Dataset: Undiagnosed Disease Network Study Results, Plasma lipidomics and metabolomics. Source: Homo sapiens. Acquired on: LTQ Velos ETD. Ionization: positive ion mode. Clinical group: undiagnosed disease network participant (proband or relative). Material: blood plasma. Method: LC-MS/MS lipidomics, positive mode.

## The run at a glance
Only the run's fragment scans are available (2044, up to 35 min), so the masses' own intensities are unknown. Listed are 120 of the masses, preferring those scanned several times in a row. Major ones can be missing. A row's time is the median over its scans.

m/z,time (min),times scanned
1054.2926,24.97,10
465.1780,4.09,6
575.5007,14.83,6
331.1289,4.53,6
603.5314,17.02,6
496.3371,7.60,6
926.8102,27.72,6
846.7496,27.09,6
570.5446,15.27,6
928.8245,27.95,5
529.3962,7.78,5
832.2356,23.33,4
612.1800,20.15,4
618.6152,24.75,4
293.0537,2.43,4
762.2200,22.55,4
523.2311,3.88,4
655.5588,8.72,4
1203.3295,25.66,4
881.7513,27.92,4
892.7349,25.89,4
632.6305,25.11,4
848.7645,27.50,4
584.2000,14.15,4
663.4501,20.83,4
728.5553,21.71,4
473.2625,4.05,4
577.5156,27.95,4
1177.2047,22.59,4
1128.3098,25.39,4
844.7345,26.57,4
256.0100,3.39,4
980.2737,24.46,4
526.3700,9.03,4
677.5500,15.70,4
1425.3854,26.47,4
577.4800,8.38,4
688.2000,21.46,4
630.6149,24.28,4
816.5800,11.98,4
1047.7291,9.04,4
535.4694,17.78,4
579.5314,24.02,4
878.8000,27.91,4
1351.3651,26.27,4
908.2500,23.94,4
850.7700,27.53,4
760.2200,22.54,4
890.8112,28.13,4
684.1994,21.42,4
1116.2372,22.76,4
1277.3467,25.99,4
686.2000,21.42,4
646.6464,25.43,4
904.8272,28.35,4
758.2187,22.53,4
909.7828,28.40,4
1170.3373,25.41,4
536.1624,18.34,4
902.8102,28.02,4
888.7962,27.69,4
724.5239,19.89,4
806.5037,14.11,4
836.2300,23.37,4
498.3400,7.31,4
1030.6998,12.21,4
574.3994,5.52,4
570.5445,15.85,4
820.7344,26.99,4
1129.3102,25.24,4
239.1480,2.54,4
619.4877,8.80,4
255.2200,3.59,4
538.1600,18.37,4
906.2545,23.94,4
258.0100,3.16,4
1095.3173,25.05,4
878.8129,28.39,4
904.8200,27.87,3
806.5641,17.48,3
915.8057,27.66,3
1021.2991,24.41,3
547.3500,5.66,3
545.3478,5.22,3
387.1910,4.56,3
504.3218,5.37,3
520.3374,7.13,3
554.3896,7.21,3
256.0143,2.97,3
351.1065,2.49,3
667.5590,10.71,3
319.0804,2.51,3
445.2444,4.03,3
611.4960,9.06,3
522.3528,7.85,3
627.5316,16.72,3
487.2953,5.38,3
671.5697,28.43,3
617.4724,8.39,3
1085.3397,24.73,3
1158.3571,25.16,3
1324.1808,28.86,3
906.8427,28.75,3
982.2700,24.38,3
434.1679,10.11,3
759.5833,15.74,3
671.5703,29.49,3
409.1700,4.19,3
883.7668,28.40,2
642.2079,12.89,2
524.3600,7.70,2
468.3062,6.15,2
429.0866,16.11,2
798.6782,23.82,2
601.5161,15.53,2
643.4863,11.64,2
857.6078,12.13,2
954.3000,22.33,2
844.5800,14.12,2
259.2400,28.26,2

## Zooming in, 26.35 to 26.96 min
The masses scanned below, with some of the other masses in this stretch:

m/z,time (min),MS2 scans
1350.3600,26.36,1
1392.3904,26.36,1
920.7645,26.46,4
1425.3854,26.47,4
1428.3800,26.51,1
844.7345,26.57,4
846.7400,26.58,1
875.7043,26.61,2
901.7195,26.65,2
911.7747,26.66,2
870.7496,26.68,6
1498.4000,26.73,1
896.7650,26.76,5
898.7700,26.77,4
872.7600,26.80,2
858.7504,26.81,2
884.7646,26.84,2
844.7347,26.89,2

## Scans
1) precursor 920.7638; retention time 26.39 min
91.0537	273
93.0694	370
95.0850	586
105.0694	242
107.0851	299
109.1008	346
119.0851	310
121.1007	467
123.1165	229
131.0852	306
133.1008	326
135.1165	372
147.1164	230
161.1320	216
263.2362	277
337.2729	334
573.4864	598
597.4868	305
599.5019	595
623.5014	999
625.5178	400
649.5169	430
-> [M+NH4]+ of TG 56:8, C59H98O6 (rule-based lipid annotation). Sum composition; the individual chains are not resolved.
Assigned peaks: m/z 91.0537 C7H7+ | m/z 93.0694 C7H9+ | m/z 95.0850 C7H11+ | m/z 105.0694 C8H9+ | m/z 107.0851 C8H11+ | m/z 109.1008 C8H13+ | m/z 119.0851 C9H11+ | m/z 121.1007 C9H13+ | m/z 123.1165 C9H15+ | m/z 131.0852 C10H11+ | m/z 133.1008 C10H13+ | m/z 135.1165 C10H15+ | m/z 147.1164 C11H15+ | m/z 161.1320 C12H17+ | m/z 263.2362 C18H31O+ | m/z 337.2729 C21H37O3+ | m/z 573.4864 C37H65O4+ | m/z 597.4868 C39H65O4+ | m/z 599.5019 C39H67O4+ | m/z 623.5014 C41H67O4+ | m/z 625.5178 C41H69O4+ | m/z 649.5169 C43H69O4+

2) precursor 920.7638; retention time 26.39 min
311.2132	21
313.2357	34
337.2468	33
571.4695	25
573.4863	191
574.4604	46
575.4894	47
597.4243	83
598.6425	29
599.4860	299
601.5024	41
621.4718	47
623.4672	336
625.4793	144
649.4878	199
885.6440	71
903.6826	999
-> Tentative composition C59H102NO6+.

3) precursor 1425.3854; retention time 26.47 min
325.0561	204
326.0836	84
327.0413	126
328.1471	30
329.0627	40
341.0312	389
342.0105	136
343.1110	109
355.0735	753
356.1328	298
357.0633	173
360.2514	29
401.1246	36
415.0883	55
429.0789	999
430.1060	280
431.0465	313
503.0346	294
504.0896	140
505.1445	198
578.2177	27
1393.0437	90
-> Reads as siloxane background ion. A better scan would help confirm this. Estimated probability 0.93.

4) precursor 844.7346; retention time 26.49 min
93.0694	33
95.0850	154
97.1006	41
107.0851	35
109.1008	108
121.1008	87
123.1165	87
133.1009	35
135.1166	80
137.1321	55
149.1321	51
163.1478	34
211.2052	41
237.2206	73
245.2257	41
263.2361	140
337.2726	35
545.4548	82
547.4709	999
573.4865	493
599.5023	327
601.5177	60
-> Lipid: TG 50:4 (C53H94O6, [M+NH4]+). Sum composition; the individual chains are not resolved.
Assigned peaks: m/z 95.0850 C7H11+ | m/z 97.1006 C7H13+ | m/z 109.1008 C8H13+ | m/z 121.1008 C9H13+ | m/z 123.1165 C9H15+ | m/z 135.1166 C10H15+ | m/z 137.1321 C10H17+ | m/z 149.1321 C11H17+ | m/z 211.2052 C14H27O+ | m/z 237.2206 C16H29O+ | m/z 245.2257 C18H29+ | m/z 263.2361 C18H31O+ | m/z 545.4548 C35H61O4+ | m/z 547.4709 C35H63O4+ | m/z 573.4865 C37H65O4+ | m/z 599.5023 C39H67O4+ | m/z 601.5177 C39H69O4+

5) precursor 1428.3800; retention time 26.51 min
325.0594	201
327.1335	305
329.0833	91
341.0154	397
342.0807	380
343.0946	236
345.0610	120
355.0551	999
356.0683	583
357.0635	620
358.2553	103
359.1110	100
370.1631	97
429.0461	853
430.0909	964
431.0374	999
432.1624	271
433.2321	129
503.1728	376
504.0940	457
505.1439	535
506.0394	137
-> Reads as siloxane background ion. A better scan would help confirm this. Estimated probability 0.93.

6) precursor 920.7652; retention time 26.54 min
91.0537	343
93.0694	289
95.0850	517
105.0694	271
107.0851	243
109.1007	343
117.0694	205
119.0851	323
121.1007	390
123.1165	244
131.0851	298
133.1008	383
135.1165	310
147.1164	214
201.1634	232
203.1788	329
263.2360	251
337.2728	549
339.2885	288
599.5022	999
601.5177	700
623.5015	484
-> triacylglycerol; TG 56:8; C59H98O6; [M+NH4]+.
Assigned peaks: m/z 91.0537 C7H7+ | m/z 93.0694 C7H9+ | m/z 95.0850 C7H11+ | m/z 105.0694 C8H9+ | m/z 107.0851 C8H11+ | m/z 109.1007 C8H13+ | m/z 117.0694 C9H9+ | m/z 119.0851 C9H11+ | m/z 121.1007 C9H13+ | m/z 123.1165 C9H15+ | m/z 131.0851 C10H11+ | m/z 133.1008 C10H13+ | m/z 135.1165 C10H15+ | m/z 147.1164 C11H15+ | m/z 201.1634 C15H21+ | m/z 203.1788 C15H23+ | m/z 263.2360 C18H31O+ | m/z 337.2728 C21H37O3+ | m/z 339.2885 C21H39O3+ | m/z 599.5022 C39H67O4+ | m/z 601.5177 C39H69O4+ | m/z 623.5015 C41H67O4+

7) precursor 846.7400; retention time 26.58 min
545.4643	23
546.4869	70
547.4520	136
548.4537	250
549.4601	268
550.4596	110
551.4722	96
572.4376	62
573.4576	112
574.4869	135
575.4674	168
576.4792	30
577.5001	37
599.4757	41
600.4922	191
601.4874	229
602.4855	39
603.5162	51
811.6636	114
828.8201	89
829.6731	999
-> Tentative composition C53H98NO6+. What was isolated is the M+2 isotope of that ion.

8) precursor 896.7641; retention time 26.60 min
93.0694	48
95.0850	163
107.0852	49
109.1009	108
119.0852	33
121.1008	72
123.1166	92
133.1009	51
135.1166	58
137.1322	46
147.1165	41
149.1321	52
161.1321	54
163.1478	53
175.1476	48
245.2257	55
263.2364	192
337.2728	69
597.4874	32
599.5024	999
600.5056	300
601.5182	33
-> triacylglycerol; TG 54:6; C57H98O6; [M+NH4]+.
Assigned peaks: m/z 93.0694 C7H9+ | m/z 95.0850 C7H11+ | m/z 107.0852 C8H11+ | m/z 109.1009 C8H13+ | m/z 121.1008 C9H13+ | m/z 123.1166 C9H15+ | m/z 133.1009 C10H13+ | m/z 135.1166 C10H15+ | m/z 137.1322 C10H17+ | m/z 147.1165 C11H15+ | m/z 149.1321 C11H17+ | m/z 161.1321 C12H17+ | m/z 163.1478 C12H19+ | m/z 175.1476 C13H19+ | m/z 245.2257 C18H29+ | m/z 263.2364 C18H31O+ | m/z 337.2728 C21H37O3+ | m/z 599.5024 C39H67O4+

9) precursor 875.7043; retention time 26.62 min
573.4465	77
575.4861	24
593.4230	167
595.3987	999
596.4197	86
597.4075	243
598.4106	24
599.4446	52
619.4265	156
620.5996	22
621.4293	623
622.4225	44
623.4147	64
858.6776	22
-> Ion formula C55H96NaO6+; adduct and structure open. A better scan would help confirm this.

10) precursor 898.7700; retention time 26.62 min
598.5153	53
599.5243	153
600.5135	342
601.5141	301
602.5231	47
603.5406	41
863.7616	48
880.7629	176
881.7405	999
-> Tentative composition C57H102NO6+. Estimated probability 0.86. Likely class: Glycerolipids. What was isolated is the M+2 isotope of that ion.

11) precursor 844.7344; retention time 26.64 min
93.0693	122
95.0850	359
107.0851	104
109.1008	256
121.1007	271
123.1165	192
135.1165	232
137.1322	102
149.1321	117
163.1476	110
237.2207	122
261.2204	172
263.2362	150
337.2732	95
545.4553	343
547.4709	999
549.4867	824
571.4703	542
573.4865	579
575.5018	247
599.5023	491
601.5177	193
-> Level 3: TG 50:4 | C53H94O6 | [M+NH4]+.
Assigned peaks: m/z 93.0693 C7H9+ | m/z 95.0850 C7H11+ | m/z 107.0851 C8H11+ | m/z 109.1008 C8H13+ | m/z 121.1007 C9H13+ | m/z 123.1165 C9H15+ | m/z 135.1165 C10H15+ | m/z 137.1322 C10H17+ | m/z 149.1321 C11H17+ | m/z 163.1476 C12H19+ | m/z 237.2207 C16H29O+ | m/z 261.2204 C18H29O+ | m/z 263.2362 C18H31O+ | m/z 337.2732 C21H37O3+ | m/z 545.4553 C35H61O4+ | m/z 547.4709 C35H63O4+ | m/z 549.4867 C35H65O4+ | m/z 571.4703 C37H63O4+ | m/z 573.4865 C37H65O4+ | m/z 575.5018 C37H67O4+ | m/z 599.5023 C39H67O4+ | m/z 601.5177 C39H69O4+

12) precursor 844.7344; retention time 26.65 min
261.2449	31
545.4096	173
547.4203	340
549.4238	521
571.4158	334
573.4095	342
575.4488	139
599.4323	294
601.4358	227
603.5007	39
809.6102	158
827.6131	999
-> Tentative composition C53H98NO6+. Much of the strong signal is not assigned to this ion.

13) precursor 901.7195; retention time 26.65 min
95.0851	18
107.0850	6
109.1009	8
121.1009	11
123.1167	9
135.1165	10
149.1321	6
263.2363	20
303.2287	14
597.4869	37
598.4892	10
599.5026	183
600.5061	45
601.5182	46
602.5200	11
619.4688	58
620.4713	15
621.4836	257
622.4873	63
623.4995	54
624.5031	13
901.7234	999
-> Tentative composition C57H98NaO6+.
Assigned peaks: m/z 95.0851 C7H11+ | m/z 121.1009 C9H13+ | m/z 263.2363 C18H31O+ | m/z 303.2287 C18H32NaO2+ | m/z 597.4869 C39H65O4+ | m/z 599.5026 C39H67O4+ | m/z 601.5182 C39H69O4+ | m/z 901.7234 C57H98NaO6+ precursor

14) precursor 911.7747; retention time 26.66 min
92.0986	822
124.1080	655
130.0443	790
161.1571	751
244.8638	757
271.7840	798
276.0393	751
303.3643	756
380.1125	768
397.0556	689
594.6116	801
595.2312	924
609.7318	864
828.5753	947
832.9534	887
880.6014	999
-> Tentative composition C57H103N2O6+. This ion alone may not settle the call.

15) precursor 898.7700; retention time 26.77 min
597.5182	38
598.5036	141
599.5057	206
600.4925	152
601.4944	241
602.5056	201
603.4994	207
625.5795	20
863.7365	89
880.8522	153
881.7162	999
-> Ion formula C57H102NO6+; adduct and structure open. What was isolated is the M+2 isotope of that ion.

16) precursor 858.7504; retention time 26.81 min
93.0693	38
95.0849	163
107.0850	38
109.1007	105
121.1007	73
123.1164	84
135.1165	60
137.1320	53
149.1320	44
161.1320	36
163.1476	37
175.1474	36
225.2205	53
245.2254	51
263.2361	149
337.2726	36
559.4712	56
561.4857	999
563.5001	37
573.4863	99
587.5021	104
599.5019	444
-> [M+NH4]+ of TG 51:4, C54H96O6 (rule-based lipid annotation).
Assigned peaks: m/z 95.0849 C7H11+ | m/z 109.1007 C8H13+ | m/z 121.1007 C9H13+ | m/z 123.1164 C9H15+ | m/z 135.1165 C10H15+ | m/z 137.1320 C10H17+ | m/z 149.1320 C11H17+ | m/z 225.2205 C15H29O+ | m/z 245.2254 C18H29+ | m/z 263.2361 C18H31O+ | m/z 559.4712 C36H63O4+ | m/z 561.4857 C36H65O4+ | m/z 573.4863 C37H65O4+ | m/z 587.5021 C38H67O4+ | m/z 599.5019 C39H67O4+

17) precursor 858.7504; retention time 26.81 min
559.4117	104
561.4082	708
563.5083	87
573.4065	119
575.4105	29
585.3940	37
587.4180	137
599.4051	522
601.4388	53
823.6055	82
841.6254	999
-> Ion formula C54H100NO6+; adduct and structure open. A better scan would help confirm this. Much of the strong signal is not assigned to this ion.

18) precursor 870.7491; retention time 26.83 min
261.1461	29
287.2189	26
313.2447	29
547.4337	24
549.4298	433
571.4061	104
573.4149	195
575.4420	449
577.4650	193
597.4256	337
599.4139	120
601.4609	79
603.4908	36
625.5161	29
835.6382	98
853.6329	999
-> Tentative composition C55H100NO6+. Much of the strong signal is not assigned to this ion.

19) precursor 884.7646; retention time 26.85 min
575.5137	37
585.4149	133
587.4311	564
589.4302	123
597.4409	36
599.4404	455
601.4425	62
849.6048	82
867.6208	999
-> Ion formula C56H102NO6+; adduct and structure open. A better scan would help confirm this. Much of the strong signal is not assigned to this ion.

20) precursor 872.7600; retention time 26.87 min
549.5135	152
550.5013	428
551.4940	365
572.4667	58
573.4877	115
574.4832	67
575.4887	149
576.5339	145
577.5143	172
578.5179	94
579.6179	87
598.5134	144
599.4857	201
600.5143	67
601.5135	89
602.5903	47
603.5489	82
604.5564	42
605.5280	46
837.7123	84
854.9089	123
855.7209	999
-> Tentative composition C55H100NO6+. What was isolated is the M+2 isotope of that ion.

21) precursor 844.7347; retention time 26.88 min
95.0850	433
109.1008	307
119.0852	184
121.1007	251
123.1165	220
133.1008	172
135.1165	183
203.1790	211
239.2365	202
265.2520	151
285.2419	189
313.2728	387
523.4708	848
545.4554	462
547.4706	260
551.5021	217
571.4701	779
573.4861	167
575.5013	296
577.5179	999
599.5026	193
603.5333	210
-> [M+NH4]+ of TG 50:4, C53H94O6 (rule-based lipid annotation).
Assigned peaks: m/z 95.0850 C7H11+ | m/z 109.1008 C8H13+ | m/z 119.0852 C9H11+ | m/z 121.1007 C9H13+ | m/z 123.1165 C9H15+ | m/z 133.1008 C10H13+ | m/z 135.1165 C10H15+ | m/z 203.1790 C15H23+ | m/z 239.2365 C16H31O+ | m/z 265.2520 C18H33O+ | m/z 285.2419 C17H33O3+ | m/z 313.2728 C19H37O3+ | m/z 523.4708 C33H63O4+ | m/z 545.4554 C35H61O4+ | m/z 547.4706 C35H63O4+ | m/z 551.5021 C35H67O4+ | m/z 571.4701 C37H63O4+ | m/z 573.4861 C37H65O4+ | m/z 575.5013 C37H67O4+ | m/z 577.5179 C37H69O4+ | m/z 599.5026 C39H67O4+ | m/z 603.5333 C39H71O4+

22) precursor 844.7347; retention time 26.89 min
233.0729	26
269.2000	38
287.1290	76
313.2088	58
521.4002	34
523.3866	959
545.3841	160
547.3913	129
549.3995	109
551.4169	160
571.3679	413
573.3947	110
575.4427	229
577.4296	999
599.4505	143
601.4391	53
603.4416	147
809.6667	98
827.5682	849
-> Tentative composition C53H98NO6+. Estimated probability 0.80.
Assigned peaks: m/z 523.3866 C30H53NO6+• | m/z 549.3995 C32H55NO6+• | m/z 551.4169 C32H57NO6+• | m/z 577.4296 C34H59NO6+•

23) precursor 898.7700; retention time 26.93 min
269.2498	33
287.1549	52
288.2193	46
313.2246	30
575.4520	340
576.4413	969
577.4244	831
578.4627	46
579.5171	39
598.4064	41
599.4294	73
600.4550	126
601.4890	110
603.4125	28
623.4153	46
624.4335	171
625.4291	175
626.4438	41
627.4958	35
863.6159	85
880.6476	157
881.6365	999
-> Ion formula C57H102NO6+; adduct and structure open. What was isolated is the M+2 isotope of that ion.

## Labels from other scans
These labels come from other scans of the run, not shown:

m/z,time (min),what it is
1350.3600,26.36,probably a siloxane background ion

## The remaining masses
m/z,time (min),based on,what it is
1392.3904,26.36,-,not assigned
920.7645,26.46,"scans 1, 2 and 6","TG 56:8, C59H98O6 [M+NH4]+"
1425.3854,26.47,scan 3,probably a siloxane background ion
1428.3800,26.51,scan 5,probably a siloxane background ion
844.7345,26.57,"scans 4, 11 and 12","TG 50:4, C53H94O6 [M+NH4]+"
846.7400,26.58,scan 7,perhaps an isotope peak of C53H98NO6+
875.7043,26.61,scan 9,probably C55H96NaO6+
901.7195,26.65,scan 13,tentatively C57H98NaO6+
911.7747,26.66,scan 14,tentatively C57H103N2O6+
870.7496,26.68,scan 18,tentatively C55H100NO6+ (the spectrum may be mixed)
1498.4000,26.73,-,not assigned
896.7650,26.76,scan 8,"TG 54:6, C57H98O6 [M+NH4]+"
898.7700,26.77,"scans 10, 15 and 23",perhaps an isotope peak of C57H102NO6+
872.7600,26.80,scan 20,perhaps an isotope peak of C55H100NO6+
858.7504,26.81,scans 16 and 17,"TG 51:4, C54H96O6 [M+NH4]+"
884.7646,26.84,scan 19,probably C56H102NO6+ (the spectrum may be mixed)
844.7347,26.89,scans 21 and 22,"TG 50:4, C53H94O6 [M+NH4]+"